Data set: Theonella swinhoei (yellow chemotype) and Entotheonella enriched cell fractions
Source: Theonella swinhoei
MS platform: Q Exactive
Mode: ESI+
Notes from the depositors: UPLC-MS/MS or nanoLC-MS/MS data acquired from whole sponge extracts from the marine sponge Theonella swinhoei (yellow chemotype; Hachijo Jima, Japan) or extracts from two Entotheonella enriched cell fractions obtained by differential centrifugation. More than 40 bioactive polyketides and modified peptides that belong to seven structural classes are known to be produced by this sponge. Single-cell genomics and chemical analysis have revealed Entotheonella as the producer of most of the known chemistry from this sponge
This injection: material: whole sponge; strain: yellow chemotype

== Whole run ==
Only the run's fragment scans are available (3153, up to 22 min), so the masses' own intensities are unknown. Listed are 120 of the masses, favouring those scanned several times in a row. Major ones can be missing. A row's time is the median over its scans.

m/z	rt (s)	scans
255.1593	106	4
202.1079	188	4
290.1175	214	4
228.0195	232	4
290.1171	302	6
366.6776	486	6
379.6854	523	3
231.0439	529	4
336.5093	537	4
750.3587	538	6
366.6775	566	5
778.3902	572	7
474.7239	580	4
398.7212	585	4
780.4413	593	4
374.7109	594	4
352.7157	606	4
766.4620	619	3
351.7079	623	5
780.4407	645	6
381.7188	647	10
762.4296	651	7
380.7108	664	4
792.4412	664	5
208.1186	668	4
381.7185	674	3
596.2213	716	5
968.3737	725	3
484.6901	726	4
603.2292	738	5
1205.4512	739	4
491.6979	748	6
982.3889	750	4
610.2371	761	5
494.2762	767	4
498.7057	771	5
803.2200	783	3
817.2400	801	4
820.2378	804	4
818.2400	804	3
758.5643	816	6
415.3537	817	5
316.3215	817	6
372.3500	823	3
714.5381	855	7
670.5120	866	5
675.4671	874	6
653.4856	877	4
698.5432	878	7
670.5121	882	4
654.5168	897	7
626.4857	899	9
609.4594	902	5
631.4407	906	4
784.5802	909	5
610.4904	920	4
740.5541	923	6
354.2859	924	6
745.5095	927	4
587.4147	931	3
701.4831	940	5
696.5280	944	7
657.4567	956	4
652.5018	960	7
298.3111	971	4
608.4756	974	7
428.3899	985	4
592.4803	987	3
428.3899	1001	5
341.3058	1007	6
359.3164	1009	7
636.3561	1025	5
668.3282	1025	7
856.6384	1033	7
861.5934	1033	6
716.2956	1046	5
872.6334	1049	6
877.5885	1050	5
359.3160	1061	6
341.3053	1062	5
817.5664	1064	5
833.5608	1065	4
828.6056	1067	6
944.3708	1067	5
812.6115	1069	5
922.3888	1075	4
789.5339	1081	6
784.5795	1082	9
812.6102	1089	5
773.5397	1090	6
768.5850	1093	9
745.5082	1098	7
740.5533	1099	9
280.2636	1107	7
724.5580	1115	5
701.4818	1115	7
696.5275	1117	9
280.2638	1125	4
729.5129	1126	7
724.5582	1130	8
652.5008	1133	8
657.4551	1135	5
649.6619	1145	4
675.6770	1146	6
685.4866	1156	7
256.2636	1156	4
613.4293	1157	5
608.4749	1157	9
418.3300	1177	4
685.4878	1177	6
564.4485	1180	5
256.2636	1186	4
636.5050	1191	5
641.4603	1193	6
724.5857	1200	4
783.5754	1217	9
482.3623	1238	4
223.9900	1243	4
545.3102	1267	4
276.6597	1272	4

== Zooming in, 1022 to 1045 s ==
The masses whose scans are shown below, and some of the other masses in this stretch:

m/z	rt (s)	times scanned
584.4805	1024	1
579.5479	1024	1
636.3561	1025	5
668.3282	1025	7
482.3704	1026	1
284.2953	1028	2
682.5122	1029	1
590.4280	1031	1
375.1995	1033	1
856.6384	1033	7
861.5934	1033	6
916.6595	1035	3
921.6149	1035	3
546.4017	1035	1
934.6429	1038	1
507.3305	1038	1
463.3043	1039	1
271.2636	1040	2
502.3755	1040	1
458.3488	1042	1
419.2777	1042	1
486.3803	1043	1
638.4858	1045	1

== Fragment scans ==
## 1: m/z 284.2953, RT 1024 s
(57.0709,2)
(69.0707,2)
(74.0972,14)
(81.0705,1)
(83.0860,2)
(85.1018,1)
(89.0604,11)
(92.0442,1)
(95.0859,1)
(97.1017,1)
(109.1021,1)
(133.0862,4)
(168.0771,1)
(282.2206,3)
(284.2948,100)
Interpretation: Likely formula C18H37NO ([M+H]+, ion C18H38NO+).
Possible structures for C18H37NO [M+H]+ (probability): N,N-diethyltetradecanamide, CCCCCCCCCCCCCC(=O)N(CC)CC (0.12); other (0.88)
Peaks: 284.2948 precursor; 109.1021 C8H13+; 97.1017 C7H13+; 95.0859 C7H11+; 85.1018 C6H13+; 83.0860 C6H11+; 81.0705 C6H9+; 74.0972 C4H12N+; 69.0707 C5H9+; 57.0709 C4H9+

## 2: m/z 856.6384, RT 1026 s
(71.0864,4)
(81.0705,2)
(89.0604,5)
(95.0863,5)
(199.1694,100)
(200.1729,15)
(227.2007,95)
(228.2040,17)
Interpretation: Likely CCCCCCCCCCCC(=O)OCCOCCOCCOCCOCCOCCOCCOCCOCCOCCOCCOC(=O)CCCCCCCCC or a close isomer (C44H86O14, [M+NH4]+).
Peaks: 227.2007 C14H27O2+; 199.1694 C12H23O2+; 95.0863 C7H11+; 89.0604 C4H9O2+

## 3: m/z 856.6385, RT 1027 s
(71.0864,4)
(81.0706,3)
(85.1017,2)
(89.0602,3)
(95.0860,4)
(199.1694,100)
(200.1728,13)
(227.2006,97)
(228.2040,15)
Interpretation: Likely CCCCCCCCCCCC(=O)OCCOCCOCCOCCOCCOCCOCCOCCOCCOCCOCCOC(=O)CCCCCCCCC or a close isomer (C44H86O14, [M+NH4]+).
Peaks: 227.2006 C14H27O2+; 199.1694 C12H23O2+; 71.0864 C5H11+

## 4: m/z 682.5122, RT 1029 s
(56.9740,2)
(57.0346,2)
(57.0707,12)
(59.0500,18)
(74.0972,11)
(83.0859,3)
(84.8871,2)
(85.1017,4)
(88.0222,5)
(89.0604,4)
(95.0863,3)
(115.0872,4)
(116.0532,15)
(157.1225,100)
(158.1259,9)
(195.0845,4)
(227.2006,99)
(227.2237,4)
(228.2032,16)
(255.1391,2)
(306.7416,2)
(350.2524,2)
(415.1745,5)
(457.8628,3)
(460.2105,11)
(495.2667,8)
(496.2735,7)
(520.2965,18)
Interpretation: Best ion formula, uncertain: C35H72NO11+.
Peaks: 227.2006 C14H27O2+; 157.1225 C9H17O2+; 89.0604 C4H9O2+; 59.0500 C3H7O+; 57.0707 C4H9+

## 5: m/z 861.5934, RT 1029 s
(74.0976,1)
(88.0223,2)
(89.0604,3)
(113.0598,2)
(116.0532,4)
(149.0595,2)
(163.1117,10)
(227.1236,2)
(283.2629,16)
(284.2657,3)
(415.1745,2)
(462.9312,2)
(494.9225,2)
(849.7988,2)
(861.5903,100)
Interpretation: Elutes with scan 2, and the two masses fit one molecule, C44H86O14, as [M+NH4]+ there and [M+Na]+ here. That would make the ion C44H86NaO14+.

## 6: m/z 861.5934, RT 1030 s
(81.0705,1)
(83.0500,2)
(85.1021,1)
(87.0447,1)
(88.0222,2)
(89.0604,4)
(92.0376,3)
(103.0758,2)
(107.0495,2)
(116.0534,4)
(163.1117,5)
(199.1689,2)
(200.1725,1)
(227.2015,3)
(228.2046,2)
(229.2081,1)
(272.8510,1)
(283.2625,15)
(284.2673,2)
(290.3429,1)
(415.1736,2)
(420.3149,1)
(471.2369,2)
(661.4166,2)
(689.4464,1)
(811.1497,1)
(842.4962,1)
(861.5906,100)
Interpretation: Appears at about the same time as scan 2, and together they fit one molecule, C44H86O14, as [M+NH4]+ there and [M+Na]+ here. So this ion is probably C44H86NaO14+.

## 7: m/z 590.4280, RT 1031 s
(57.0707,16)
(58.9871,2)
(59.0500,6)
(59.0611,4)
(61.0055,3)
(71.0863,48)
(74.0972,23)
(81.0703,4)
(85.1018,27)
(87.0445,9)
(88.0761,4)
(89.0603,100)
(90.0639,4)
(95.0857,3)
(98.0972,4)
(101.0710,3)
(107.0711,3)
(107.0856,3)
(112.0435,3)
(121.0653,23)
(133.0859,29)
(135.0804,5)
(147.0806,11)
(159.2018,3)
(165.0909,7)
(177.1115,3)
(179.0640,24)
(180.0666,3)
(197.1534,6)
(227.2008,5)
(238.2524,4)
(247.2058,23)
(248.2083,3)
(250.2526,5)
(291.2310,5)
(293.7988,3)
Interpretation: Composition C31H60NO9+; not identified further.
Peaks: 247.2058 C17H27O+; 227.2008 C14H27O2+; 197.1534 C12H21O2+; 165.0909 C10H13O2+; 147.0806 C10H11O+; 135.0804 C9H11O+; 121.0653 C8H9O+; 87.0445 C4H7O2+; 85.1018 C6H13+; 71.0863 C5H11+; 59.0500 C3H7O+; 57.0707 C4H9+

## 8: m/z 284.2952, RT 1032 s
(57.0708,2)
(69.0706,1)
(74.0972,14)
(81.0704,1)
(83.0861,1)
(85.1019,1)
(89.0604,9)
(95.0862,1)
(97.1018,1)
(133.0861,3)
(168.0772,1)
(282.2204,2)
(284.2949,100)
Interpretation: Likely formula C18H37NO ([M+H]+, ion C18H38NO+).
Possible structures for C18H37NO [M+H]+ (probability): N,N-diethyltetradecanamide, CCCCCCCCCCCCCC(=O)N(CC)CC (0.12); other (0.88)
Peaks: 284.2949 precursor; 97.1018 C7H13+; 95.0862 C7H11+; 85.1019 C6H13+; 83.0861 C6H11+; 81.0704 C6H9+; 74.0972 C4H12N+; 69.0706 C5H9+; 57.0708 C4H9+

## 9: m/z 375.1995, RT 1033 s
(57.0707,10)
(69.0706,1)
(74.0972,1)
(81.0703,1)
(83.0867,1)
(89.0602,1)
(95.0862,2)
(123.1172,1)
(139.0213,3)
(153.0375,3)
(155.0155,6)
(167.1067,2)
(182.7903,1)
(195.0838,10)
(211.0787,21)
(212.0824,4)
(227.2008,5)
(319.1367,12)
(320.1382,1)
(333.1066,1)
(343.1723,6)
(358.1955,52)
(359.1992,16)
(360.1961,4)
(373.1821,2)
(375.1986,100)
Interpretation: Likely formula C22H30O3S ([M+H]+, ion C22H31O3S+).

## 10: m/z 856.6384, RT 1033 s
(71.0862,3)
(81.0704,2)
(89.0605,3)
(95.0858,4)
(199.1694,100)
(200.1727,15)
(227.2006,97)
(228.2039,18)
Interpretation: Likely CCCCCCCCCCCC(=O)OCCOCCOCCOCCOCCOCCOCCOCCOCCOCCOCCOC(=O)CCCCCCCCC or a close isomer (C44H86O14, [M+NH4]+).
Peaks: 227.2006 C14H27O2+; 199.1694 C12H23O2+

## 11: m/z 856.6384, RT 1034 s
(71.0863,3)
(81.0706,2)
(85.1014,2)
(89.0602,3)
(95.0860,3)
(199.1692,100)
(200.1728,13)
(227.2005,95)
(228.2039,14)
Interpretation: Likely CCCCCCCCCCCC(=O)OCCOCCOCCOCCOCCOCCOCCOCCOCCOCCOCCOC(=O)CCCCCCCCC or a close isomer (C44H86O14, [M+NH4]+).
Peaks: 227.2005 C14H27O2+; 199.1692 C12H23O2+

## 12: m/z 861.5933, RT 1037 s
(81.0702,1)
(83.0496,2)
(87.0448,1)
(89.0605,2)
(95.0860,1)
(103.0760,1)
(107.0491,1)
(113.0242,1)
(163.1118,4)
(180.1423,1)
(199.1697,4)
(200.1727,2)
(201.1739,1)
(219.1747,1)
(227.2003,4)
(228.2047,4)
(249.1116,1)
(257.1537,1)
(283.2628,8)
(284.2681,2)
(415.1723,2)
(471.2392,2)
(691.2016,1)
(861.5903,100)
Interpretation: Comes out with scan 2, and together they fit one molecule, C44H86O14, as [M+NH4]+ there and [M+Na]+ here. So this ion is probably C44H86NaO14+.

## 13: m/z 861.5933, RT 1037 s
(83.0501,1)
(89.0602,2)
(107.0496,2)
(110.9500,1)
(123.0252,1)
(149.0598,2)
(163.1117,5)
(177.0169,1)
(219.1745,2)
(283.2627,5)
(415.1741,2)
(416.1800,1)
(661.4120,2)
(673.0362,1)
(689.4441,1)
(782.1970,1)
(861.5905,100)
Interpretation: Elutes with scan 2, and the two masses fit one molecule, C44H86O14, as [M+NH4]+ there and [M+Na]+ here. So this ion is probably C44H86NaO14+.
Peaks: 861.5905 precursor; 219.1745 C15H23O+; 163.1117 C11H15O+; 149.0598 C9H9O2+; 107.0496 C7H7O+; 89.0602 C4H9O2+; 83.0501 C5H7O+

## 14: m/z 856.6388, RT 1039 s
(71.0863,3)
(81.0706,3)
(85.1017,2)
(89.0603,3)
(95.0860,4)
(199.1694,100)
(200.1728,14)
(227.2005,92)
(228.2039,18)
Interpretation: Likely CCCCCCCCCCCC(=O)OCCOCCOCCOCCOCCOCCOCCOCCOCCOCCOCCOC(=O)CCCCCCCCC or a close isomer (C44H86O14, [M+NH4]+).
Peaks: 227.2005 C14H27O2+; 199.1694 C12H23O2+

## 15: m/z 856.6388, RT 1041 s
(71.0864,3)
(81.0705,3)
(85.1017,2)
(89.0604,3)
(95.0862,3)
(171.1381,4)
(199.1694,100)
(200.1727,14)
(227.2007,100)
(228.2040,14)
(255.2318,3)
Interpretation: Likely CCCCCCCCCCCC(=O)OCCOCCOCCOCCOCCOCCOCCOCCOCCOCCOCCOC(=O)CCCCCCCCC or a close isomer (C44H86O14, [M+NH4]+).
Peaks: 227.2007 C14H27O2+; 199.1694 C12H23O2+

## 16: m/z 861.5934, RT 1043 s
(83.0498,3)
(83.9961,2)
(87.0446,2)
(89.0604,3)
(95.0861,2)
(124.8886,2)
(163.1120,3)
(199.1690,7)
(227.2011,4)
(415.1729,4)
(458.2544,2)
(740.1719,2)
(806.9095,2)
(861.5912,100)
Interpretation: This mass peaks at the same time as that of scan 2, and the two masses fit one molecule, C44H86O14, as [M+NH4]+ there and [M+Na]+ here. Likely CCCCCCCCCCCC(=O)OCCOCCOCCOCCOCCOCCOCCOCCOCCOCCOCCOC(=O)CCCCCCCCC or a close isomer (C44H86O14, [M+Na]+). Another ion of the same compound would help confirm this.
Peaks: 861.5912 precursor; 458.2544 C23H38O9+•; 227.2011 C14H27O2+; 199.1690 C12H23O2+; 163.1120 C11H15O+; 95.0861 C7H11+; 89.0604 C4H9O2+; 87.0446 C4H7O2+; 83.0498 C5H7O+

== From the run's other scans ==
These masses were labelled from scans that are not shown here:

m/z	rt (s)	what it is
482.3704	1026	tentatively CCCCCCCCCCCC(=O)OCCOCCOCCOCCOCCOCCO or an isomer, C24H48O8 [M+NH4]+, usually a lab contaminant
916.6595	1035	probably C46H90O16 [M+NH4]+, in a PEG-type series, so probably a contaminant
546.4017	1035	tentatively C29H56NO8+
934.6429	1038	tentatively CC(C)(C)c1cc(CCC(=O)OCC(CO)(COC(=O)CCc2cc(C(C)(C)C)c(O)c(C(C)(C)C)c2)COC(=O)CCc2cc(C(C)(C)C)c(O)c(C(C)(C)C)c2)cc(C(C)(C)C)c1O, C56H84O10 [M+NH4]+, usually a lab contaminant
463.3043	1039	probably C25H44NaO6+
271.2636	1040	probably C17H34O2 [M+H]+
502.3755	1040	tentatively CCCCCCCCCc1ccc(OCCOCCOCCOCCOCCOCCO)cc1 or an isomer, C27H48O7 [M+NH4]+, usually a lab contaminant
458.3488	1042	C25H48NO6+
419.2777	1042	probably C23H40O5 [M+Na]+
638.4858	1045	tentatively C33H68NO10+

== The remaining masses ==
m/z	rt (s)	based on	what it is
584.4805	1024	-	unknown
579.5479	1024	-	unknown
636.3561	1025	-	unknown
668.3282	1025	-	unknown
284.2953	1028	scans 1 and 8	probably C18H37NO [M+H]+
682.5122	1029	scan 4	tentatively C35H72NO11+
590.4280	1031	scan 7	C31H60NO9+
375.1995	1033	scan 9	probably C22H30O3S [M+H]+
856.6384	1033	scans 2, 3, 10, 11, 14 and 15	likely CCCCCCCCCCCC(=O)OCCOCCOCCOCCOCCOCCOCCOCCOCCOCCOCCOC(=O)CCCCCCCCC or an isomer, C44H86O14 [M+NH4]+, usually a lab contaminant
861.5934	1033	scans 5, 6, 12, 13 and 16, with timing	probably [M+Na]+ of the molecule that gives 856.6384 (C44H86O14), usually a lab contaminant
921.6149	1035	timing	probably [M+Na]+ of the molecule that gives 916.6595 (C46H90O16), in a PEG-type series, so probably a contaminant
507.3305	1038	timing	probably [M+Na]+ of the molecule that gives 502.3755 (tentatively CCCCCCCCCc1ccc(OCCOCCOCCOCCOCCOCCO)cc1 or an isomer), usually a lab contaminant
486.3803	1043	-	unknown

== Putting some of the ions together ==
- At 1033 s, 2 masses probably come from one molecule, likely CCCCCCCCCCCC(=O)OCCOCCOCCOCCOCCOCCOCCOCCOCCOCCOCCOC(=O)CCCCCCCCC or an isomer (C44H86O14), usually a lab contaminant: 856.6384 [M+NH4]+ and 861.5934 [M+Na]+.
- At 1035 s, 2 masses probably come from one molecule, C46H90O16, in a PEG-type series, so probably a contaminant: 916.6595 [M+NH4]+ and 921.6149 [M+Na]+.
- At 1040 s, 2 masses probably come from one molecule, tentatively CCCCCCCCCc1ccc(OCCOCCOCCOCCOCCOCCO)cc1 or an isomer (C27H48O7), usually a lab contaminant: 502.3755 [M+NH4]+ and 507.3305 [M+Na]+.